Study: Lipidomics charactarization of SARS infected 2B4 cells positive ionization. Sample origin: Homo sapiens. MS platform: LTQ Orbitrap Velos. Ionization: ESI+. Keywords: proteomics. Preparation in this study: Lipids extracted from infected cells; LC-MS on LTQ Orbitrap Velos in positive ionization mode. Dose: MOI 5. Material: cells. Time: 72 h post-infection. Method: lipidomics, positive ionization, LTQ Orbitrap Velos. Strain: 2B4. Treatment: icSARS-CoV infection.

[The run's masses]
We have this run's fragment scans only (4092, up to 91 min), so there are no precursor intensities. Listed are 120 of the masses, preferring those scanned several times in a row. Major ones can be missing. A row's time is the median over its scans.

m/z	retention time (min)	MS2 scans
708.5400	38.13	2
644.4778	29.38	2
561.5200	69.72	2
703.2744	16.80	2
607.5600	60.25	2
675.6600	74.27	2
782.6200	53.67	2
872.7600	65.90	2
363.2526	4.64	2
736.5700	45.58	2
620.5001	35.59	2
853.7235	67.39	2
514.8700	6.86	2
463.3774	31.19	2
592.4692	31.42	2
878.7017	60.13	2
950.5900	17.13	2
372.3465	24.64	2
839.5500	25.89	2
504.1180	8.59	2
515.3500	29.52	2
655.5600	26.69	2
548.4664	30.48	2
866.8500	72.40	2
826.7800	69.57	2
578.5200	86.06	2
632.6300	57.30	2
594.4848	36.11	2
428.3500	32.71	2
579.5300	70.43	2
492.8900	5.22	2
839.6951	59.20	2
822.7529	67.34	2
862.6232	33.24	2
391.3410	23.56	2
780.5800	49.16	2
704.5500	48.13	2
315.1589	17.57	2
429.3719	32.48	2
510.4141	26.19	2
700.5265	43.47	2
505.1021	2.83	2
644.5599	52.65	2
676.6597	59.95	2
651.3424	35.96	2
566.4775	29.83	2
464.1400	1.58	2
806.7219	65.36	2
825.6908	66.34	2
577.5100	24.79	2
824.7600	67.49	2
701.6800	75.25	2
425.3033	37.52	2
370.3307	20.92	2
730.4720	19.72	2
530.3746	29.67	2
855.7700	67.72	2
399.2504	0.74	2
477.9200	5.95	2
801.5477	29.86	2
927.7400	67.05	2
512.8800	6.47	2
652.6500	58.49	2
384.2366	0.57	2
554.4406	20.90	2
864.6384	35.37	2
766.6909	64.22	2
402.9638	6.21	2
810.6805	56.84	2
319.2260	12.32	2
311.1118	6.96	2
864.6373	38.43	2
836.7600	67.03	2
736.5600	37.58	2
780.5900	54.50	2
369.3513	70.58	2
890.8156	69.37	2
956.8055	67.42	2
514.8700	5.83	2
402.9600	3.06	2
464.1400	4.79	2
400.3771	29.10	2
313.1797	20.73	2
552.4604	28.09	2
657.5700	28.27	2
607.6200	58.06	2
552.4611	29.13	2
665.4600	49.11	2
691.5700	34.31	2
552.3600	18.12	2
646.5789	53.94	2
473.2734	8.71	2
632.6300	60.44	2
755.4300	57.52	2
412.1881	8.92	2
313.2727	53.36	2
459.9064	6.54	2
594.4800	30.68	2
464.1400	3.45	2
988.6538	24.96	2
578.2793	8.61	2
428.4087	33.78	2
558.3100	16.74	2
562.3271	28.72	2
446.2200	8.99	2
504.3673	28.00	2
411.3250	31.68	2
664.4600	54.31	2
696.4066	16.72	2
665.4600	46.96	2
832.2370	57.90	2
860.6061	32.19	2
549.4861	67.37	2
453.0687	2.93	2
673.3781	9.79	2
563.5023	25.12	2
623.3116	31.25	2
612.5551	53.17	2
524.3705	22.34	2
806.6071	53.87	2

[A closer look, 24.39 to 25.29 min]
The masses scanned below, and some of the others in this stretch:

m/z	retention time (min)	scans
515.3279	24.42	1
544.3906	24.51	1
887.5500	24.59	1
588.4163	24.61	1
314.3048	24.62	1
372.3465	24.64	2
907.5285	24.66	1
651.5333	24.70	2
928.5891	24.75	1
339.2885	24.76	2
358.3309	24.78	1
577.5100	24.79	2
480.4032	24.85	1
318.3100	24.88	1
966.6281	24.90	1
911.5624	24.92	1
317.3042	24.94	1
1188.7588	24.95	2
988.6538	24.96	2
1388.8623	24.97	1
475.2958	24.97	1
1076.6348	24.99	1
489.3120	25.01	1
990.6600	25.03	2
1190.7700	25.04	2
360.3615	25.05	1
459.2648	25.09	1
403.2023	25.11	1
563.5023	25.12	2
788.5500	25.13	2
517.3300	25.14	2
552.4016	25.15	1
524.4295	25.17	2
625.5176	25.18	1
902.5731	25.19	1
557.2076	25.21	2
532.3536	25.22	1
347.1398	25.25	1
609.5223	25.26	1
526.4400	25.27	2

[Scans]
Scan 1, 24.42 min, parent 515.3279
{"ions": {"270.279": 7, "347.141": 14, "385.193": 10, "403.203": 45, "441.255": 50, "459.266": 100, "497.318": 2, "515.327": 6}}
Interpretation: Tentative composition C31H48O4P+. Confidence 0.57.
Fragment ions:
m/z 515.327 C31H48O4P+ precursor
m/z 459.266 C27H40O4P+
m/z 441.255 C27H38O3P+
m/z 403.203 C23H32O4P+
m/z 385.193 C23H30O3P+
m/z 347.141 C19H24O4P+

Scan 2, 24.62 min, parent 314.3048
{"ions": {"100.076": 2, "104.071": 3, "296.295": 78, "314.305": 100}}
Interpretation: Ion C19H40NO2+, likely [M+H]+ of C19H39NO2; structure open. Confidence 0.89.
Fragment ions:
m/z 314.305 C19H40NO2+ precursor
m/z 296.295 C19H38NO+

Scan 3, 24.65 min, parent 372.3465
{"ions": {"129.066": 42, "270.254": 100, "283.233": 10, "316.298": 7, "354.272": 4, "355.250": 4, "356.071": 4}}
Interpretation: Tentative composition C22H46NO3+. This scan alone may not settle the call.

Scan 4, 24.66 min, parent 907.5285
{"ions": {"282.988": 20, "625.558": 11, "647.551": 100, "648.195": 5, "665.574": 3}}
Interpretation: Ion C47H81NaO13P+, likely [M+Na]+ of C47H81O13P; structure open. This scan alone may not settle the call. Confidence 0.76.

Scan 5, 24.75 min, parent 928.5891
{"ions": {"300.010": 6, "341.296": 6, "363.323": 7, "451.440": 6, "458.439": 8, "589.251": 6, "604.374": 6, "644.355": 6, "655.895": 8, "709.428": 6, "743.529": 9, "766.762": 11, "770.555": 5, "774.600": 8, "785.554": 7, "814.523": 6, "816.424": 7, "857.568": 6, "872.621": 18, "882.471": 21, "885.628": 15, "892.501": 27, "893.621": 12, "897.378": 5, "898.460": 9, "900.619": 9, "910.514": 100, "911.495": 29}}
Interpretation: Tentative composition C49H87NO13P+. Much of the strong signal is not assigned to this ion.

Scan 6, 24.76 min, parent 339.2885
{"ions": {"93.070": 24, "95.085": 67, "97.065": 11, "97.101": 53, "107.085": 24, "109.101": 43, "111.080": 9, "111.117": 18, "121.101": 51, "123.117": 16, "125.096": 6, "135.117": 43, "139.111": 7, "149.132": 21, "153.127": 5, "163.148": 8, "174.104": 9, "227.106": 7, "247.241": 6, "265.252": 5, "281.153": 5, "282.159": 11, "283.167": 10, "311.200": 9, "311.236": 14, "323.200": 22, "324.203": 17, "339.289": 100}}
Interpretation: Ion formula C21H39O3+; adduct and structure open. Confidence 1.00.
Fragment ions:
m/z 339.289 C21H39O3+ precursor
m/z 265.252 C18H33O+
m/z 247.241 C18H31+
m/z 163.148 C12H19+
m/z 153.127 C10H17O+
m/z 149.132 C11H17+
m/z 139.111 C9H15O+
m/z 135.117 C10H15+
m/z 125.096 C8H13O+
m/z 123.117 C9H15+
m/z 121.101 C9H13+
m/z 111.117 C8H15+
m/z 111.080 C7H11O+
m/z 109.101 C8H13+
m/z 107.085 C8H11+
m/z 97.101 C7H13+
m/z 97.065 C6H9O+
m/z 95.085 C7H11+
m/z 93.070 C7H9+

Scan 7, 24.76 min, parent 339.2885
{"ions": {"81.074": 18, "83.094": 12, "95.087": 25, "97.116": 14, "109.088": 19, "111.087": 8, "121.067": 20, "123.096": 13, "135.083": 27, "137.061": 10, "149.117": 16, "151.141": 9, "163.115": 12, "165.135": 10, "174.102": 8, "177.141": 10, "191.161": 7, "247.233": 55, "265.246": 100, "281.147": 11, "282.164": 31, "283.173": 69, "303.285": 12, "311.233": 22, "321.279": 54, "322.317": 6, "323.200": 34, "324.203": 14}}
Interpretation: Tentative composition C21H39O3+. Much of the strong signal is not assigned to this ion.

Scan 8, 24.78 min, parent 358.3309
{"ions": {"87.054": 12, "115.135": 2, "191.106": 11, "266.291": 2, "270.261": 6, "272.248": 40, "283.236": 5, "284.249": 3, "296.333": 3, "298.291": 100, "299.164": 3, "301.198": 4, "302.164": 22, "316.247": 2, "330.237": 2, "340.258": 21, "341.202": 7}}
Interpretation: Tentative composition C21H44NO3+. Much of the strong signal is not assigned to this ion.

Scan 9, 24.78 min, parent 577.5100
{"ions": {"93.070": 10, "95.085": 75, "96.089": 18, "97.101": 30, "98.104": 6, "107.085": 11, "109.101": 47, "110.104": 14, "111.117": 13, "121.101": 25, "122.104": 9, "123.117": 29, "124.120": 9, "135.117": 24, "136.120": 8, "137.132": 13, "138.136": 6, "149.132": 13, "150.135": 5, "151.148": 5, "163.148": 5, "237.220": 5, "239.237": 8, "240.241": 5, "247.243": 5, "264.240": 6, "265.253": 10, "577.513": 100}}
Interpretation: Low-mass fragments fit 163.148 C12H19+, 151.148 C11H19+, 149.132 C11H17+, 137.132 C10H17+, 135.117 C10H15+, 123.117 C9H15+, 121.101 C9H13+, 111.117 C8H15+, 109.101 C8H13+, 107.085 C8H11+, 97.101 C7H13+, 95.085 C7H11+, 93.070 C7H9+. No formula scored well. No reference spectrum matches.

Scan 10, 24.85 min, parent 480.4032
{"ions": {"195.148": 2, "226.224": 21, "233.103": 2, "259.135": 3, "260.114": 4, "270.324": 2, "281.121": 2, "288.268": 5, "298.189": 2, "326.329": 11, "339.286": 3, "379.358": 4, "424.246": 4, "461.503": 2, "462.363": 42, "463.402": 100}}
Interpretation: Tentative composition C29H54NO4+. This scan alone may not settle the call. Confidence 0.75.
Fragment ions:
m/z 463.402 C29H53NO3+•
m/z 379.358 C25H47O2+
m/z 288.268 C20H34N+

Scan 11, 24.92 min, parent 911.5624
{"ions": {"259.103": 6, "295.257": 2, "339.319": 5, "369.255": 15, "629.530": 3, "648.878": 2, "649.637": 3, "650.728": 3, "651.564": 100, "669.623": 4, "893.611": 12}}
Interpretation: Probably PI 40:6, C49H83O13P, as [M+H]+. This scan alone may not settle the call. Confidence 0.75.
Fragment ions:
m/z 369.255 C21H38O3P+

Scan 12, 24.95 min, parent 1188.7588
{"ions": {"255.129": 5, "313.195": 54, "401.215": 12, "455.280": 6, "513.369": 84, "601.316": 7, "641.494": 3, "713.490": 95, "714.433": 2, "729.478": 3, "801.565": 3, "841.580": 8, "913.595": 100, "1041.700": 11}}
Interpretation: Tentative composition C63H106N5O16+. This scan alone may not settle the call. Confidence 0.74.
Fragment ions:
m/z 513.369 C31H49N2O4+
m/z 313.195 C24H25+
m/z 255.129 C7H19N4O6+

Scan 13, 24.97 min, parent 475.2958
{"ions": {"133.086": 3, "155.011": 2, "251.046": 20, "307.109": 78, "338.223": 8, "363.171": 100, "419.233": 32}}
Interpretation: Ion C28H44O4P+, likely [M+H]+ of C28H43O4P; structure open. Confidence 0.99. Class: Organic phosphoric acids and derivatives.
Fragment ions:
m/z 419.233 C24H36O4P+
m/z 363.171 C20H28O4P+
m/z 307.109 C16H20O4P+
m/z 251.046 C12H12O4P+
Chance of each structure for C28H43O4P [M+H]+:
bis(2,4-ditert-butylphenyl) hydrogen phosphate, CC(C)(C)c1ccc(OP(=O)(O)Oc2ccc(C(C)(C)C)cc2C(C)(C)C)c(C(C)(C)C)c1 35%
not listed 65%

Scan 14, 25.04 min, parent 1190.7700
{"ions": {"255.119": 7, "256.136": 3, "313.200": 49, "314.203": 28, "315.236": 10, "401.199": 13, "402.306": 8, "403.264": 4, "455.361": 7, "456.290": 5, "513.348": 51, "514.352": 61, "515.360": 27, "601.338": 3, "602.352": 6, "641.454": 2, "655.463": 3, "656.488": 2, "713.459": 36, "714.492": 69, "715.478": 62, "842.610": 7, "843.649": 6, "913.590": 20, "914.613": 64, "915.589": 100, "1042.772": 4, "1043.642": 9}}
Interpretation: Tentative composition C63H106N5O16+. What was isolated is the M+2 isotope of that ion. Confidence 0.67.

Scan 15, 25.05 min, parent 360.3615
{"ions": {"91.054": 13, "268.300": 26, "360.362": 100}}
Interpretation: [M]+ of C25H46N: Cetalkonium, CCCCCCCCCCCCCCCC[N+](C)(C)Cc1ccccc1, or an isomer much like it. Confidence 0.93. Class: Benzene and substituted derivatives.
Fragment ions:
m/z 360.362 C25H46N+ precursor
m/z 268.300 C18H38N+
m/z 91.054 C7H7+

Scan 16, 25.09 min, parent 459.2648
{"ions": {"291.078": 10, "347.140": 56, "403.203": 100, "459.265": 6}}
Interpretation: Tentative composition C27H40O4P+. Confidence 0.54.
Fragment ions:
m/z 459.265 C27H40O4P+ precursor
m/z 403.203 C23H32O4P+
m/z 347.140 C19H24O4P+
m/z 291.078 C15H16O4P+

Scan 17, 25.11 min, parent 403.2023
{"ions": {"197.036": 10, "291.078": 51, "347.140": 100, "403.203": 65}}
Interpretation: Tentative composition C23H32O4P+. Confidence 0.60.
Fragment ions:
m/z 403.203 C23H32O4P+ precursor
m/z 347.140 C19H24O4P+
m/z 291.078 C15H16O4P+
m/z 197.036 C9H10O3P+
Chance of each structure for C23H31O4P [M+H]+:
Cc1cc2c(c(C(C)(C)C)c1)OP(=O)(O)Oc1c(cc(C)cc1C(C)(C)C)C2 31%
not listed 69%

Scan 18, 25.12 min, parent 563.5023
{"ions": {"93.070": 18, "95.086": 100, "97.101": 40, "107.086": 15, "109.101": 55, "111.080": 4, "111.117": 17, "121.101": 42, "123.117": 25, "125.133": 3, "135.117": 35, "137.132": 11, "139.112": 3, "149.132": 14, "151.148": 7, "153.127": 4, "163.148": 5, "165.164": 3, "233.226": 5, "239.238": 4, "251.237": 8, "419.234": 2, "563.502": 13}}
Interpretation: Ion formula C36H67O4+; adduct and structure open. Confidence 0.99. Class: Glycerolipids.
Fragment ions:
m/z 563.502 C36H67O4+ precursor
m/z 251.237 C17H31O+
m/z 233.226 C17H29+
m/z 163.148 C12H19+
m/z 153.127 C10H17O+
m/z 151.148 C11H19+
m/z 149.132 C11H17+
m/z 137.132 C10H17+
m/z 135.117 C10H15+
m/z 123.117 C9H15+
m/z 121.101 C9H13+
m/z 111.117 C8H15+
m/z 109.101 C8H13+
m/z 107.086 C8H11+
m/z 97.101 C7H13+
m/z 95.086 C7H11+
m/z 93.070 C7H9+

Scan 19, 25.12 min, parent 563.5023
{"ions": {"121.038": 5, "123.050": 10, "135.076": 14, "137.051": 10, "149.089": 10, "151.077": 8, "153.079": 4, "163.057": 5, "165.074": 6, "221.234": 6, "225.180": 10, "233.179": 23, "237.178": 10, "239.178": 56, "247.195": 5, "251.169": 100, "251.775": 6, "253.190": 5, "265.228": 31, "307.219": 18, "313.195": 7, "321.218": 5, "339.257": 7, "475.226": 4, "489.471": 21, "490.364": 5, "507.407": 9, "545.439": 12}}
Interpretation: Ion formula C36H67O4+; adduct and structure open. This scan alone may not settle the call.

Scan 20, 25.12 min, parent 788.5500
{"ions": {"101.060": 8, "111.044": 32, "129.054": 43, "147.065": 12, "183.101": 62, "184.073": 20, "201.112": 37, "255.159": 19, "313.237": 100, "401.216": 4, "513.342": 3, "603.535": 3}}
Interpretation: Ion C42H78NO12+, likely [M+NH4]+ of C42H74O12; structure open. Confidence 0.77.
Fragment ions:
m/z 313.237 C18H33O4+
m/z 255.159 C14H23O4+
m/z 201.112 C10H17O4+
m/z 183.101 C10H15O3+
m/z 147.065 C6H11O4+
m/z 129.054 C6H9O3+
m/z 111.044 C6H7O2+
m/z 101.060 C5H9O2+

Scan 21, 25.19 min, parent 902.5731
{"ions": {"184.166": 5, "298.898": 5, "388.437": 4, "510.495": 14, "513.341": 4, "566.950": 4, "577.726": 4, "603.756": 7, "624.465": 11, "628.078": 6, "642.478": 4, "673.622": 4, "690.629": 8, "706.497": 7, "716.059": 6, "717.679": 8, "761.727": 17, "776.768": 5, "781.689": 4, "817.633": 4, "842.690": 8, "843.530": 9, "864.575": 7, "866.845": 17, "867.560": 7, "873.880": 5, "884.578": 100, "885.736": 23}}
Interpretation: Tentative composition C47H85NO13P+. Another ion of the same compound would help confirm this. Much of the strong signal is not assigned to this ion.

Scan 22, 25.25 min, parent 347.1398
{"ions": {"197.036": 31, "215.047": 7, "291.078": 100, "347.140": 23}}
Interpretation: Mass differences fit C4H8 to 291.078. Formula candidates: C19H24O4P+, score 0.82; C20H24ClO3+, score 0.10. If right, neutral C19H23O4P, [M+H]+. Under C19H24O4P+: fragments: 291.078 C15H16O4P+, 215.047 C9H12O4P+, 197.036 C9H10O3P+. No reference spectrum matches.

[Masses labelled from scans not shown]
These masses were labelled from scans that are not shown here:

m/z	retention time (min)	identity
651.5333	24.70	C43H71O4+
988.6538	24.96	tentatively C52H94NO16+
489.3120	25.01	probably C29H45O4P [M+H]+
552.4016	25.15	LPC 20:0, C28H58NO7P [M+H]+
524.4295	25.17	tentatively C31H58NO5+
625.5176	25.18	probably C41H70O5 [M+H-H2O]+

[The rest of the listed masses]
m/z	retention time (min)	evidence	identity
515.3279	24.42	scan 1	tentatively C31H48O4P+
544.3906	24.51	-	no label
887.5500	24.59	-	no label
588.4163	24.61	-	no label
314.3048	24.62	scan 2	probably C19H39NO2 [M+H]+
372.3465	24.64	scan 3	tentatively C22H46NO3+
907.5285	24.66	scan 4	probably C47H81O13P [M+Na]+
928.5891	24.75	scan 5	tentatively C49H87NO13P+ (the spectrum may be mixed)
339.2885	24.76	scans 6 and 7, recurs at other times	C21H39O3+ (perhaps background, or a peak's tail)
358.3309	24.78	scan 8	tentatively C21H44NO3+ (the spectrum may be mixed)
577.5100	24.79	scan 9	no label
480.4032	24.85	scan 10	tentatively C29H54NO4+
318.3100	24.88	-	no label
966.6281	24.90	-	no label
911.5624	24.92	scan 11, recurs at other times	likely PI 40:6, C49H83O13P [M+H]+ (perhaps background, or a peak's tail)
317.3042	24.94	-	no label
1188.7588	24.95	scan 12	tentatively C63H106N5O16+
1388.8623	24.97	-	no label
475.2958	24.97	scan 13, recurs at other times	probably C28H43O4P [M+H]+ (perhaps background, or a peak's tail)
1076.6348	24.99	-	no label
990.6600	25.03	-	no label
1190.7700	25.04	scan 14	perhaps an isotope peak of C63H106N5O16+
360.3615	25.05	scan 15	Cetalkonium or an isomer, C25H46N [M]+, usually a lab contaminant
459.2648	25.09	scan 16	tentatively C27H40O4P+
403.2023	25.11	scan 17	tentatively C23H32O4P+
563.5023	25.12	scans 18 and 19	C36H67O4+
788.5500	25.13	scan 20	probably C42H74O12 [M+NH4]+
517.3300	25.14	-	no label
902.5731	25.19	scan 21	tentatively C47H85NO13P+ (the spectrum may be mixed)
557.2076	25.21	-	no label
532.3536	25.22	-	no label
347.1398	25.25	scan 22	no label
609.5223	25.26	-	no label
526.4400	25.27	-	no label